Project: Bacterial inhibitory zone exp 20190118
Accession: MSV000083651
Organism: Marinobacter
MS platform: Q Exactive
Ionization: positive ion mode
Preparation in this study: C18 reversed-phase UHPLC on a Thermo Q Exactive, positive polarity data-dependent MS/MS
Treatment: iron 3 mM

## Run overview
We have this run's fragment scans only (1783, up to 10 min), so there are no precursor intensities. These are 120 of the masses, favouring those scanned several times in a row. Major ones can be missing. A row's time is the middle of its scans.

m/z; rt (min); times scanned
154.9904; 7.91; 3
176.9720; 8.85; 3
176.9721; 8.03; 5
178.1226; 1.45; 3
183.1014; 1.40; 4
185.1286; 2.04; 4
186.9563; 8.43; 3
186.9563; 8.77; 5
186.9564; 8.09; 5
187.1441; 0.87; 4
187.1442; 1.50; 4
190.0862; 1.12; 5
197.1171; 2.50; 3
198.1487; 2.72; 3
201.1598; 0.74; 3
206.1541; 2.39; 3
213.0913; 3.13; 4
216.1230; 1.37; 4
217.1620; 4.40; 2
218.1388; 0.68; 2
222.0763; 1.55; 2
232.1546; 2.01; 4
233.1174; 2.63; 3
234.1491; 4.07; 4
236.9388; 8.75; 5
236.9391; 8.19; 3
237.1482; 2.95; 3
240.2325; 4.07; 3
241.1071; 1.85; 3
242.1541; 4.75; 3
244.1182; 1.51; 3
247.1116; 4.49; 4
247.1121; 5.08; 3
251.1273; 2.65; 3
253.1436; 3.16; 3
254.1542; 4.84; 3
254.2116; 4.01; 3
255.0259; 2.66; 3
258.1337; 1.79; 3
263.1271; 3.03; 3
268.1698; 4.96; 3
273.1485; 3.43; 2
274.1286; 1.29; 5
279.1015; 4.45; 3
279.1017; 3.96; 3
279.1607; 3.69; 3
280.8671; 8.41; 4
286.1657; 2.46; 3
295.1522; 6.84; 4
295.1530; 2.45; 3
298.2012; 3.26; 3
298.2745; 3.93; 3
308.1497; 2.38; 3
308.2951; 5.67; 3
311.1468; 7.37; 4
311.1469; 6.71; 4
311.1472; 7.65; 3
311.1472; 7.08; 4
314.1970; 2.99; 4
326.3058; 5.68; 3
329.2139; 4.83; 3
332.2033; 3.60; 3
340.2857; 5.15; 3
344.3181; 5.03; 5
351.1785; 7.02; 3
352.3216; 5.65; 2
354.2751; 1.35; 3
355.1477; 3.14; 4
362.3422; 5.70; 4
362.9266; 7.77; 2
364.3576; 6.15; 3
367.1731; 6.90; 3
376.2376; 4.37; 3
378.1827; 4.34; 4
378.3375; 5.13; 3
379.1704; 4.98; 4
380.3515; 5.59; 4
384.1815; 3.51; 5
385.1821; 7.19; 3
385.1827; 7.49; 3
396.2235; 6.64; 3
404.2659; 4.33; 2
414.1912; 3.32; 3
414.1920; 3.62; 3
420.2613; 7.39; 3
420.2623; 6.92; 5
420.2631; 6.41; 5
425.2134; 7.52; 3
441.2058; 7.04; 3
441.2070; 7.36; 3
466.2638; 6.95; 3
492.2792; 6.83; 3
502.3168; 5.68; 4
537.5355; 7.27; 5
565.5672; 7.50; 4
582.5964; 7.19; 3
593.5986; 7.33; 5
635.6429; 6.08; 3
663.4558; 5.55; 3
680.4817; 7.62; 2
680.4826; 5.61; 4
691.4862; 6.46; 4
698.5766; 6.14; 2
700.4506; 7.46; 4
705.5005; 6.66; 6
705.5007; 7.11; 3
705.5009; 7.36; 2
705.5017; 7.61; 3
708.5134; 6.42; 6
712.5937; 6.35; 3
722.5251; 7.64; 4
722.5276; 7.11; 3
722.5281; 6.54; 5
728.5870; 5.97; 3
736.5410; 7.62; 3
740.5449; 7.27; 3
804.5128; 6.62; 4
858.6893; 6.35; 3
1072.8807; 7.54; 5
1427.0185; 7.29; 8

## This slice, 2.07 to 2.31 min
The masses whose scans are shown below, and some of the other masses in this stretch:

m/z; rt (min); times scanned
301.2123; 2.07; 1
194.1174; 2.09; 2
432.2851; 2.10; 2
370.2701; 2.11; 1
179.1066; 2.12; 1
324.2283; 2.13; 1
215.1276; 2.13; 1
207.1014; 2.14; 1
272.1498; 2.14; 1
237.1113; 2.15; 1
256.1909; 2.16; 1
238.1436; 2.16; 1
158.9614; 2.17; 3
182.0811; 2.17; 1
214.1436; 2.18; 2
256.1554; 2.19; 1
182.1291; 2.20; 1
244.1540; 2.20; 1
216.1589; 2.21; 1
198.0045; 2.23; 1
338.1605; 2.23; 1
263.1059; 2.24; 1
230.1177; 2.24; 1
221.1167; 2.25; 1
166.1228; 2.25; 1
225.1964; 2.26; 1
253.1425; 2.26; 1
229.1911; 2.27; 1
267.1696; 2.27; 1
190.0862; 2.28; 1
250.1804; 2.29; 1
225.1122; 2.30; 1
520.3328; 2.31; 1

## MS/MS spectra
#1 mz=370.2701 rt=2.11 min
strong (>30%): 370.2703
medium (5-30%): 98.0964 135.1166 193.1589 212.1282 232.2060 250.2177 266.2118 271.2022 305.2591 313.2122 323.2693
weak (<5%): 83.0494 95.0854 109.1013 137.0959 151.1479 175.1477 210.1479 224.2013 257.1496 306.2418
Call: Likely formula C19H35N3O4 ([M+H]+, ion C19H36N3O4+).
Peak formulas, by exact mass:
370.2703: precursor
313.2122: C16H29N2O4+ (C3H7N lost)
271.2022: C14H27N2O3+ (C5H9NO lost)
266.2118: C16H28NO2+
257.1496: C12H21N2O4+
250.2177: C16H28NO+
232.2060: C16H26N+
224.2013: C14H26NO+
212.1282: C11H18NO3+
210.1479: C12H20NO2+
193.1589: C13H21O+
175.1477: C13H19+
151.1479: C11H19+
137.0959: C9H13O+
135.1166: C10H15+
109.1013: C8H13+
98.0964: C6H12N+
95.0854: C7H11+
83.0494: C5H7O+

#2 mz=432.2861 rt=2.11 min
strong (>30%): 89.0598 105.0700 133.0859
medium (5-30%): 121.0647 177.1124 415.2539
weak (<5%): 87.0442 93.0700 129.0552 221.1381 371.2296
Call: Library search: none. No confident formula. By mass alone: 105.0700 C8H9+, 89.0598 C4H9O2+. Commonly read as 89.0598 (polyethylene glycol unit), though other structures fit.

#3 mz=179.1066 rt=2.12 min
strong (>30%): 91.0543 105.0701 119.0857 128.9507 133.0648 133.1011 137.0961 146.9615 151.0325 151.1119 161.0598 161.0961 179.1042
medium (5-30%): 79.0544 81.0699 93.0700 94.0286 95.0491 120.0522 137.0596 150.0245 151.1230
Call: The ion is C11H15O2+. Another ion of the same compound would help confirm this.
Peak formulas, by exact mass:
161.0961: C11H13O+ (H2O lost)
151.1119: C10H15O+ (CO lost)
137.0961: C9H13O+ (C2H2O lost)
137.0596: C8H9O2+ (C3H6 lost)
133.1011: C10H13+ (CH2O2 lost)
133.0648: C9H9O+ (C2H6O lost)
119.0857: C9H11+ (C2H4O2 lost)
105.0701: C8H9+ (C3H6O2 lost)
95.0491: C6H7O+ (C5H8O lost)
93.0700: C7H9+ (C4H6O2 lost)
91.0543: C7H7+ (C4H8O2 lost)
81.0699: C6H9+ (C5H6O2 lost)
79.0544: C6H7+

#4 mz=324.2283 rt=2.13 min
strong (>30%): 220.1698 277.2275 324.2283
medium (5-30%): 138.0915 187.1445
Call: Best ion formula, uncertain: C17H30N3O3+.
Peak formulas, by exact mass:
324.2283: precursor
220.1698: C14H22NO+
187.1445: C9H19N2O2+
138.0915: C8H12NO+

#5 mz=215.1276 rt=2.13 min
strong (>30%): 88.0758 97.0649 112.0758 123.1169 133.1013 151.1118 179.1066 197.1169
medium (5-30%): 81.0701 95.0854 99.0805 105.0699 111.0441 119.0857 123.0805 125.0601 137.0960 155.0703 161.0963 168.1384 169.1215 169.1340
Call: The ion is C11H19O4+.
Peak formulas, by exact mass:
197.1169: C11H17O3+ (H2O lost)
179.1066: C11H15O2+ (2 H2O lost)
169.1215: C10H17O2+ (CH2O2 lost)
161.0963: C11H13O+ (3 H2O lost)
155.0703: C8H11O3+ (C3H8O lost)
151.1118: C10H15O+ (CH2O2 + H2O lost)
137.0960: C9H13O+ (C2H6O3 lost)
133.1013: C10H13+
125.0601: C7H9O2+ (C4H10O2 lost)
123.1169: C9H15+ (C2H4O4 lost)
119.0857: C9H11+
111.0441: C6H7O2+
105.0699: C8H9+
99.0805: C6H11O+
97.0649: C6H9O+
95.0854: C7H11+
81.0701: C6H9+

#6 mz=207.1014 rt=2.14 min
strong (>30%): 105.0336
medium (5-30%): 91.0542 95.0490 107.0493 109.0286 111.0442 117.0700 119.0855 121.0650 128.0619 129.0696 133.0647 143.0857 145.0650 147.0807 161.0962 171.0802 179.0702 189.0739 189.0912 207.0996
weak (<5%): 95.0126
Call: The ion is C12H15O3+.
Peak formulas, by exact mass:
207.0996: precursor
189.0912: C12H13O2+ (H2O lost)
179.0702: C10H11O3+ (C2H4 lost)
171.0802: C12H11O+ (2 H2O lost)
161.0962: C11H13O+ (CH2O2 lost)
147.0807: C10H11O+ (C2H4O2 lost)
145.0650: C10H9O+ (C2H6O2 lost)
143.0857: C11H11+ (CH2O2 + H2O lost)
133.0647: C9H9O+ (C3H6O2 lost)
129.0696: C10H9+ (C2H6O3 lost)
121.0650: C8H9O+ (C4H6O2 lost)
119.0855: C9H11+ (C3H4O3 lost)
117.0700: C9H9+ (C3H6O3 lost)
111.0442: C6H7O2+ (C6H8O lost)
109.0286: C6H5O2+ (C6H10O lost)
107.0493: C7H7O+
105.0336: C7H5O+
95.0490: C6H7O+
95.0126: C5H3O2+
91.0542: C7H7+

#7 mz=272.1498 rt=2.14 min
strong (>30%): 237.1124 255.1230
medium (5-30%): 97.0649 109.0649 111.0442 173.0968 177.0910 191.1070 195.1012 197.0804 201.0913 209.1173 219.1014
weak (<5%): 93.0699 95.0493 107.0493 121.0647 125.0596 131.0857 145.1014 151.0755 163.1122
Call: Likely formula C13H18O5 ([M+NH4]+, ion C13H22NO5+).
Peak formulas, by exact mass:
255.1230: C13H19O5+ (NH3 lost)
237.1124: C13H17O4+ (H2O + NH3 lost)
219.1014: C13H15O3+ (2 H2O + NH3 lost)
209.1173: C12H17O3+ (CH5NO2 lost)
201.0913: C13H13O2+
197.0804: C10H13O4+ (C3H9NO lost)
195.1012: C11H15O3+ (C2H7NO2 lost)
191.1070: C12H15O2+
177.0910: C11H13O2+
173.0968: C12H13O+
163.1122: C11H15O+
145.1014: C11H13+
131.0857: C10H11+
125.0596: C7H9O2+
121.0647: C8H9O+
111.0442: C6H7O2+
109.0649: C7H9O+
97.0649: C6H9O+
95.0493: C6H7O+
93.0699: C7H9+

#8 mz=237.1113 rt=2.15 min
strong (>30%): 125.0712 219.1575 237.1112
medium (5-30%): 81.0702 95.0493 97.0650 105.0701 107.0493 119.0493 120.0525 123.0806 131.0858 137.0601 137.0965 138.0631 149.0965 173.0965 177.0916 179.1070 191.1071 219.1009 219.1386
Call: Elutes with scan 7, and the two masses fit one molecule, C13H18O5, as [M+NH4]+ there and [M+H-H2O]+ here. Going by this scan only: Likely formula C11H18O4 ([M+Na]+, ion C11H18NaO4+). Another ion of the same compound would help confirm this.
Peak formulas, by exact mass:
237.1112: precursor
219.1009: C11H16NaO3+ (H2O lost)
179.1070: C11H15O2+
177.0916: C11H13O2+
149.0965: C10H13O+
137.0965: C9H13O+
137.0601: C8H9O2+
131.0858: C10H11+
119.0493: C8H7O+
107.0493: C7H7O+
105.0701: C8H9+
97.0650: C6H9O+
95.0493: C6H7O+
81.0702: C6H9+

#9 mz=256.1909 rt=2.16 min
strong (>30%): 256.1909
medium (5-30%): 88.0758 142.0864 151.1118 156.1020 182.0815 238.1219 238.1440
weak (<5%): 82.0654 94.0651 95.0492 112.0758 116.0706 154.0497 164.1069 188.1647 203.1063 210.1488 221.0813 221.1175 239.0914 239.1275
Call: The ion is C14H26NO3+.
Peak formulas, by exact mass:
256.1909: precursor
210.1488: C12H20NO2+ (C2H6O lost)
188.1647: C10H22NO2+ (C4H4O lost)
156.1020: C8H14NO2+
151.1118: C10H15O+
142.0864: C7H12NO2+
116.0706: C5H10NO2+
112.0758: C6H10NO+
95.0492: C6H7O+
94.0651: C6H8N+
88.0758: C4H10NO+
82.0654: C5H8N+

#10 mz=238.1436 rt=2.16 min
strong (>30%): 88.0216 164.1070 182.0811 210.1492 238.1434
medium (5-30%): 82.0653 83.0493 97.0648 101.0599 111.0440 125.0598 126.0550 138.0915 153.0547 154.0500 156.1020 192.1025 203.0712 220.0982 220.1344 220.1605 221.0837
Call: Best ion formula, uncertain: C13H20NO3+.
Peak formulas, by exact mass:
238.1434: precursor
220.1344: C13H18NO2+ (H2O lost)
210.1492: C12H20NO2+ (CO lost)
192.1025: C11H14NO2+ (C2H6O lost)
182.0811: C9H12NO3+ (C4H8 lost)
164.1070: C10H14NO+ (C3H6O2 lost)
156.1020: C8H14NO2+ (C5H6O lost)
154.0500: C7H8NO3+ (C6H12 lost)
153.0547: C8H9O3+ (C5H11N lost)
138.0915: C8H12NO+
126.0550: C6H8NO2+
125.0598: C7H9O2+
111.0440: C6H7O2+
101.0599: C5H9O2+
97.0648: C6H9O+
83.0493: C5H7O+
82.0653: C5H8N+

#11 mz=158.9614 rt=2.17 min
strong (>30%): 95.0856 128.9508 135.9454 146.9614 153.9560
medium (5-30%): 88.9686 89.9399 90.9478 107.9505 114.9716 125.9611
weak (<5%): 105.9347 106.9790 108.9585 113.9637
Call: Likely salt cluster ion.

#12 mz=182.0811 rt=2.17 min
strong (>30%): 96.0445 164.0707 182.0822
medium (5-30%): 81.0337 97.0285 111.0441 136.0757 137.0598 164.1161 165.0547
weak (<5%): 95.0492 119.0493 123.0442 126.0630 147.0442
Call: The ion is C9H12NO3+.
Peak formulas, by exact mass:
182.0822: precursor
165.0547: C9H9O3+ (NH3 lost)
164.0707: C9H10NO2+ (H2O lost)
147.0442: C9H7O2+ (H2O + NH3 lost)
137.0598: C8H9O2+ (CH3NO lost)
136.0757: C8H10NO+ (CH2O2 lost)
111.0441: C6H7O2+ (C3H5NO lost)
97.0285: C5H5O2+ (C4H7NO lost)
96.0445: C5H6NO+ (C4H6O2 lost)
81.0337: C5H5O+

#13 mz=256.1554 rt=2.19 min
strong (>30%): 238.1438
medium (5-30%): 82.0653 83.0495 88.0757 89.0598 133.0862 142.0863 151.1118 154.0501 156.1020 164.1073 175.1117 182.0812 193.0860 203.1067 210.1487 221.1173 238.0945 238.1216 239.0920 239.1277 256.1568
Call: Likely formula C13H21NO4 ([M+H]+, ion C13H22NO4+).
Peak formulas, by exact mass:
256.1568: precursor
239.1277: C13H19O4+ (NH3 lost)
238.1438: C13H20NO3+ (H2O lost)
238.1216: C13H18O4+•
221.1173: C13H17O3+ (H2O + NH3 lost)
210.1487: C12H20NO2+ (CH2O2 lost)
203.1067: C13H15O2+ (2 H2O + NH3 lost)
193.0860: C11H13O3+
182.0812: C9H12NO3+ (C4H10O lost)
175.1117: C12H15O+
164.1073: C10H14NO+ (C3H8O3 lost)
156.1020: C8H14NO2+
154.0501: C7H8NO3+
151.1118: C10H15O+
142.0863: C7H12NO2+
133.0862: C6H13O3+
89.0598: C4H9O2+
88.0757: C4H10NO+
83.0495: C5H7O+
82.0653: C5H8N+

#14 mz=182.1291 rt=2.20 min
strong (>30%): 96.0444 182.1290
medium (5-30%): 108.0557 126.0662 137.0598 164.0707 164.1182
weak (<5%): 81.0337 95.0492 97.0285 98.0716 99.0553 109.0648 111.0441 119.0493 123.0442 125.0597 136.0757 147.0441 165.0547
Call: Likely formula C9H15N3O ([M+H]+, ion C9H16N3O+).
Peak formulas, by exact mass:
182.1290: precursor
164.1182: C9H14N3+ (H2O lost)
136.0757: C8H10NO+ (CH6N2 lost)
126.0662: C5H8N3O+ (C4H8 lost)
109.0648: C7H9O+ (C2H7N3 lost)
108.0557: C5H6N3+ (C4H10O lost)
98.0716: C4H8N3+ (C5H8O lost)
96.0444: C5H6NO+ (C4H10N2 lost)
95.0492: C6H7O+ (C3H9N3 lost)
81.0337: C5H5O+

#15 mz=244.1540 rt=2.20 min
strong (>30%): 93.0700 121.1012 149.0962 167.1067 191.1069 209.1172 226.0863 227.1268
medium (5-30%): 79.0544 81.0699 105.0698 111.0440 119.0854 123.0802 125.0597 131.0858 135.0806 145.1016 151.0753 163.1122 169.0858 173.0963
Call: Likely formula C12H18O4 ([M+NH4]+, ion C12H22NO4+).
Peak formulas, by exact mass:
227.1268: C12H19O4+ (NH3 lost)
209.1172: C12H17O3+ (H2O + NH3 lost)
191.1069: C12H15O2+ (2 H2O + NH3 lost)
173.0963: C12H13O+
169.0858: C9H13O3+ (C3H9NO lost)
167.1067: C10H15O2+ (C2H7NO2 lost)
163.1122: C11H15O+
151.0753: C9H11O2+
149.0962: C10H13O+
145.1016: C11H13+
135.0806: C9H11O+
131.0858: C10H11+
125.0597: C7H9O2+
121.1012: C9H13+
119.0854: C9H11+
111.0440: C6H7O2+
105.0698: C8H9+
93.0700: C7H9+
81.0699: C6H9+
79.0544: C6H7+

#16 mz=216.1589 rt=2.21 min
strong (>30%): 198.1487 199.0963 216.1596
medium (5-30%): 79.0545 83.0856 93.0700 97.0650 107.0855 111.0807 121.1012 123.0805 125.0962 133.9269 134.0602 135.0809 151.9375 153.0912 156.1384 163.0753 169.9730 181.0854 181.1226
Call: The ion is C11H22NO3+.
Peak formulas, by exact mass:
216.1596: precursor
198.1487: C11H20NO2+ (H2O lost)
181.1226: C11H17O2+ (H2O + NH3 lost)
156.1384: C9H18NO+ (C2H4O2 lost)
153.0912: C9H13O2+
135.0809: C9H11O+
125.0962: C8H13O+ (C3H9NO2 lost)
121.1012: C9H13+
111.0807: C7H11O+
107.0855: C8H11+
97.0650: C6H9O+
93.0700: C7H9+
83.0856: C6H11+
79.0545: C6H7+

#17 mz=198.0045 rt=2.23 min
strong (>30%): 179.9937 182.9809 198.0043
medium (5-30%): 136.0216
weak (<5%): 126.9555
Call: Likely formula C8H7NOS2 ([M+H]+, ion C8H8NOS2+).
Possible structures for C8H7NOS2 [M+H]+ (probability):
2-methylsulfinyl-1,3-benzothiazole, CS(=O)c1nc2ccccc2s1 (in silico), p=0.20
none of these, p=0.80
Peak formulas, by exact mass:
198.0043: precursor
182.9809: C7H5NOS2+•
179.9937: C8H6NS2+ (H2O lost)
136.0216: C7H6NS+ (CH2OS lost)

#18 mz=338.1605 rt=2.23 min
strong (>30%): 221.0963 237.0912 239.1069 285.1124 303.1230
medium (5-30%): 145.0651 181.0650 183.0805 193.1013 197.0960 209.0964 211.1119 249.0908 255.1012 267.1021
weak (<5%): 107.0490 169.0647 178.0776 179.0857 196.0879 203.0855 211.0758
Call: Likely formula C17H20O6 ([M+NH4]+, ion C17H24NO6+).
Peak formulas, by exact mass:
303.1230: C17H19O5+ (H2O + NH3 lost)
285.1124: C17H17O4+ (2 H2O + NH3 lost)
267.1021: C17H15O3+
255.1012: C16H15O3+
249.0908: C17H13O2+
239.1069: C16H15O2+
237.0912: C16H13O2+
221.0963: C16H13O+
211.1119: C15H15O+
209.0964: C15H13O+
197.0960: C14H13O+
193.1013: C15H13+
183.0805: C13H11O+
181.0650: C13H9O+
179.0857: C14H11+
169.0647: C12H9O+
145.0651: C10H9O+
107.0490: C7H7O+

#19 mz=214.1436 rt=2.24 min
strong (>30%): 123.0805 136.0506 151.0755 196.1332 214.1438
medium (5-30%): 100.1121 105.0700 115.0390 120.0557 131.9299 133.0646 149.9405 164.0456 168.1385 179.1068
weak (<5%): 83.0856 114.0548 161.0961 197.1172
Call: The ion is C11H20NO3+.
Peak formulas, by exact mass:
214.1438: precursor
197.1172: C11H17O3+ (NH3 lost)
196.1332: C11H18NO2+ (H2O lost)
179.1068: C11H15O2+ (H2O + NH3 lost)
168.1385: C10H18NO+ (CH2O2 lost)
151.0755: C9H11O2+
133.0646: C9H9O+
115.0390: C5H7O3+ (C6H13N lost)
105.0700: C8H9+
100.1121: C6H14N+

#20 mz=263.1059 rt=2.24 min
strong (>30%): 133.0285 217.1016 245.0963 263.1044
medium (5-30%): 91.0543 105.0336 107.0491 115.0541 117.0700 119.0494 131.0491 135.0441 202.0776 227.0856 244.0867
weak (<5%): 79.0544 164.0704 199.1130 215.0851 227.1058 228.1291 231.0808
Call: Likely formula C18H14O2 ([M+H]+, ion C18H15O2+).
Peak formulas, by exact mass:
263.1044: precursor
245.0963: C18H13O+ (H2O lost)
227.0856: C18H11+ (2 H2O lost)
217.1016: C17H13+ (CH2O2 lost)
202.0776: C16H10+•
135.0441: C8H7O2+
133.0285: C8H5O2+
131.0491: C9H7O+
119.0494: C8H7O+
117.0700: C9H9+
115.0541: C9H7+
107.0491: C7H7O+
105.0336: C7H5O+
91.0543: C7H7+
79.0544: C6H7+

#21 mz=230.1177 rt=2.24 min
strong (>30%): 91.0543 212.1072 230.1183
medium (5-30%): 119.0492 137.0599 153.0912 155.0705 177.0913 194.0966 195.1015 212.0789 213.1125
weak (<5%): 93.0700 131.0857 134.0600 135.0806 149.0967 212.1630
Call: Likely formula C14H15NO2 ([M+H]+, ion C14H16NO2+).
Peak formulas, by exact mass:
230.1183: precursor
212.1072: C14H14NO+ (H2O lost)
194.0966: C14H12N+ (2 H2O lost)
177.0913: C11H13O2+ (C3H3N lost)
153.0912: C9H13O2+ (C5H3N lost)
137.0599: C8H9O2+ (C6H7N lost)
119.0492: C8H7O+
91.0543: C7H7+

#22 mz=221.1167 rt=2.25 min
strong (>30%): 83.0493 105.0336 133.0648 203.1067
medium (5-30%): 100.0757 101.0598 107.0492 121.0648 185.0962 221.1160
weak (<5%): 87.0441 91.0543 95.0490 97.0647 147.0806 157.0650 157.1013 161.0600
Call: The ion is C13H17O3+.
Peak formulas, by exact mass:
221.1160: precursor
203.1067: C13H15O2+ (H2O lost)
185.0962: C13H13O+ (2 H2O lost)
161.0600: C10H9O2+ (C3H8O lost)
133.0648: C9H9O+ (C4H8O2 lost)
121.0648: C8H9O+
107.0492: C7H7O+
105.0336: C7H5O+
101.0598: C5H9O2+
97.0647: C6H9O+
87.0441: C4H7O2+
83.0493: C5H7O+

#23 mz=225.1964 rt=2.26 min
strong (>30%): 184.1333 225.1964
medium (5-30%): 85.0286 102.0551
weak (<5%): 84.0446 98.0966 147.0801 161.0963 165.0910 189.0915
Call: Best ion formula, uncertain: C13H25N2O+. The call may need more than this one scan. Much of the strong signal is not assigned to this ion.

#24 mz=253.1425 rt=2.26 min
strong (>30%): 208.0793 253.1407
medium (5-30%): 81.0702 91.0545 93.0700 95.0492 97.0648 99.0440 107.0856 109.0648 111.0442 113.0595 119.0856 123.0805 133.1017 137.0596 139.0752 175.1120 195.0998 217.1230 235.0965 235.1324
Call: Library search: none. No confident formula. Precursor loses H2O to 235.1324, C6H10O4 to 107.0856. By mass alone: 133.1017 C10H13+, 119.0856 C9H11+, 107.0856 C8H11+, 93.0700 C7H9+, 91.0545 C7H7+, 81.0702 C6H9+. Commonly read as 91.0545 (benzyl or tropylium), though other structures fit.

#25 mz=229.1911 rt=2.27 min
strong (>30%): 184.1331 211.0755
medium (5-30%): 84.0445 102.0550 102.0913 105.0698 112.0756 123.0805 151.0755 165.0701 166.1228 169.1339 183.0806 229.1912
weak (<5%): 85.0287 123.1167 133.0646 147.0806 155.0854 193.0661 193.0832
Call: Best ion formula, uncertain: C12H25N2O2+. Much of the strong signal is not assigned to this ion.

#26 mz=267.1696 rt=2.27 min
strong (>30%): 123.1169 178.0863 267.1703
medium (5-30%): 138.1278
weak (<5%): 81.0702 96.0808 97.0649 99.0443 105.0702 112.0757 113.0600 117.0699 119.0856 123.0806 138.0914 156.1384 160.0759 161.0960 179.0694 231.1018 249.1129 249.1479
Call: Best ion formula, uncertain: C12H24N2NaO3+. The call may need more than this one scan.

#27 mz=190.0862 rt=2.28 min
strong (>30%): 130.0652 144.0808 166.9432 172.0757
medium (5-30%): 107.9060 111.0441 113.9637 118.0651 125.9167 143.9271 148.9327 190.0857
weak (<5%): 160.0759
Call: Likely formula C11H11NO2 ([M+H]+, ion C11H12NO2+). Class: Indoles and derivatives.
Possible structures for C11H11NO2 [M+H]+ (probability):
2-hydroxy-3-(1H-indol-3-yl)propanal, O=CC(O)Cc1c[nH]c2ccccc12, p=0.24
2-hydroxy-3-(1H-indol-2-yl)propanal, O=CC(O)Cc1cc2ccccc2[nH]1, p=0.05
none of these, p=0.71
Peak formulas, by exact mass:
190.0857: precursor
172.0757: C11H10NO+ (H2O lost)
144.0808: C10H10N+ (CH2O2 lost)
130.0652: C9H8N+ (C2H4O2 lost)
118.0651: C8H8N+ (C3H4O2 lost)
111.0441: C6H7O2+ (C5H5N lost)

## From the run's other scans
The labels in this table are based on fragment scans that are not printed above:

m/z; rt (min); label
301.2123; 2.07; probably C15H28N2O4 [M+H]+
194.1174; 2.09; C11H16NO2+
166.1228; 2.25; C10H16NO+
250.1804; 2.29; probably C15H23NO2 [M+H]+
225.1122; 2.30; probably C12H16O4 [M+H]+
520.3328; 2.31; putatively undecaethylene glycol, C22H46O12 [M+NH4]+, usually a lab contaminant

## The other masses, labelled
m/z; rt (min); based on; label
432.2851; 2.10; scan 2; unknown
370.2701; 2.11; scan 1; probably C19H35N3O4 [M+H]+
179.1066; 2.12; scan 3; probably C11H15O2+
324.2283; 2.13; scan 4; tentatively C17H30N3O3+
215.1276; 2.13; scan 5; C11H19O4+
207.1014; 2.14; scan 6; C12H15O3+
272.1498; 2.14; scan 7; probably C13H18O5 [M+NH4]+
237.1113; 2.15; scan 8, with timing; probably C11H18O4 [M+Na]+, though it may just be [M+H-H2O]+ of the molecule that gives 272.1498 (C13H18O5)
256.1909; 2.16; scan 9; C14H26NO3+
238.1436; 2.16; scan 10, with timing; probably [M+H-H2O]+ of the molecule that gives 256.1554 (C13H21NO4)
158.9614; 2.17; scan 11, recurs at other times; probably a salt cluster ion (perhaps background, or a peak's tail)
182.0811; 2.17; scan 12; C9H12NO3+
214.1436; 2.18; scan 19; C11H20NO3+
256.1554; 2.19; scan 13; probably C13H21NO4 [M+H]+
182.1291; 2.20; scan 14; probably C9H15N3O [M+H]+
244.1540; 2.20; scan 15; probably C12H18O4 [M+NH4]+
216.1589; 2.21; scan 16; C11H22NO3+
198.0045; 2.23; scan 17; probably C8H7NOS2 [M+H]+
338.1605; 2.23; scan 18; probably C17H20O6 [M+NH4]+
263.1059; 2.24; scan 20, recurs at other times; probably C18H14O2 [M+H]+ (perhaps background, or a peak's tail)
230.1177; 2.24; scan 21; probably C14H15NO2 [M+H]+
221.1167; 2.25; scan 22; C13H17O3+
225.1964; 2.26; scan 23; tentatively C13H25N2O+ (the spectrum may be mixed)
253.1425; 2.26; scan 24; unknown
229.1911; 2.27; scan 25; tentatively C12H25N2O2+ (the spectrum may be mixed)
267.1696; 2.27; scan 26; tentatively C12H24N2NaO3+
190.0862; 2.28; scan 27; probably C11H11NO2 [M+H]+

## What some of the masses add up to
- At 2.19 min, 2 masses probably come from one molecule, C13H21NO4: 256.1554 [M+H]+ and 238.1436 [M+H-H2O]+.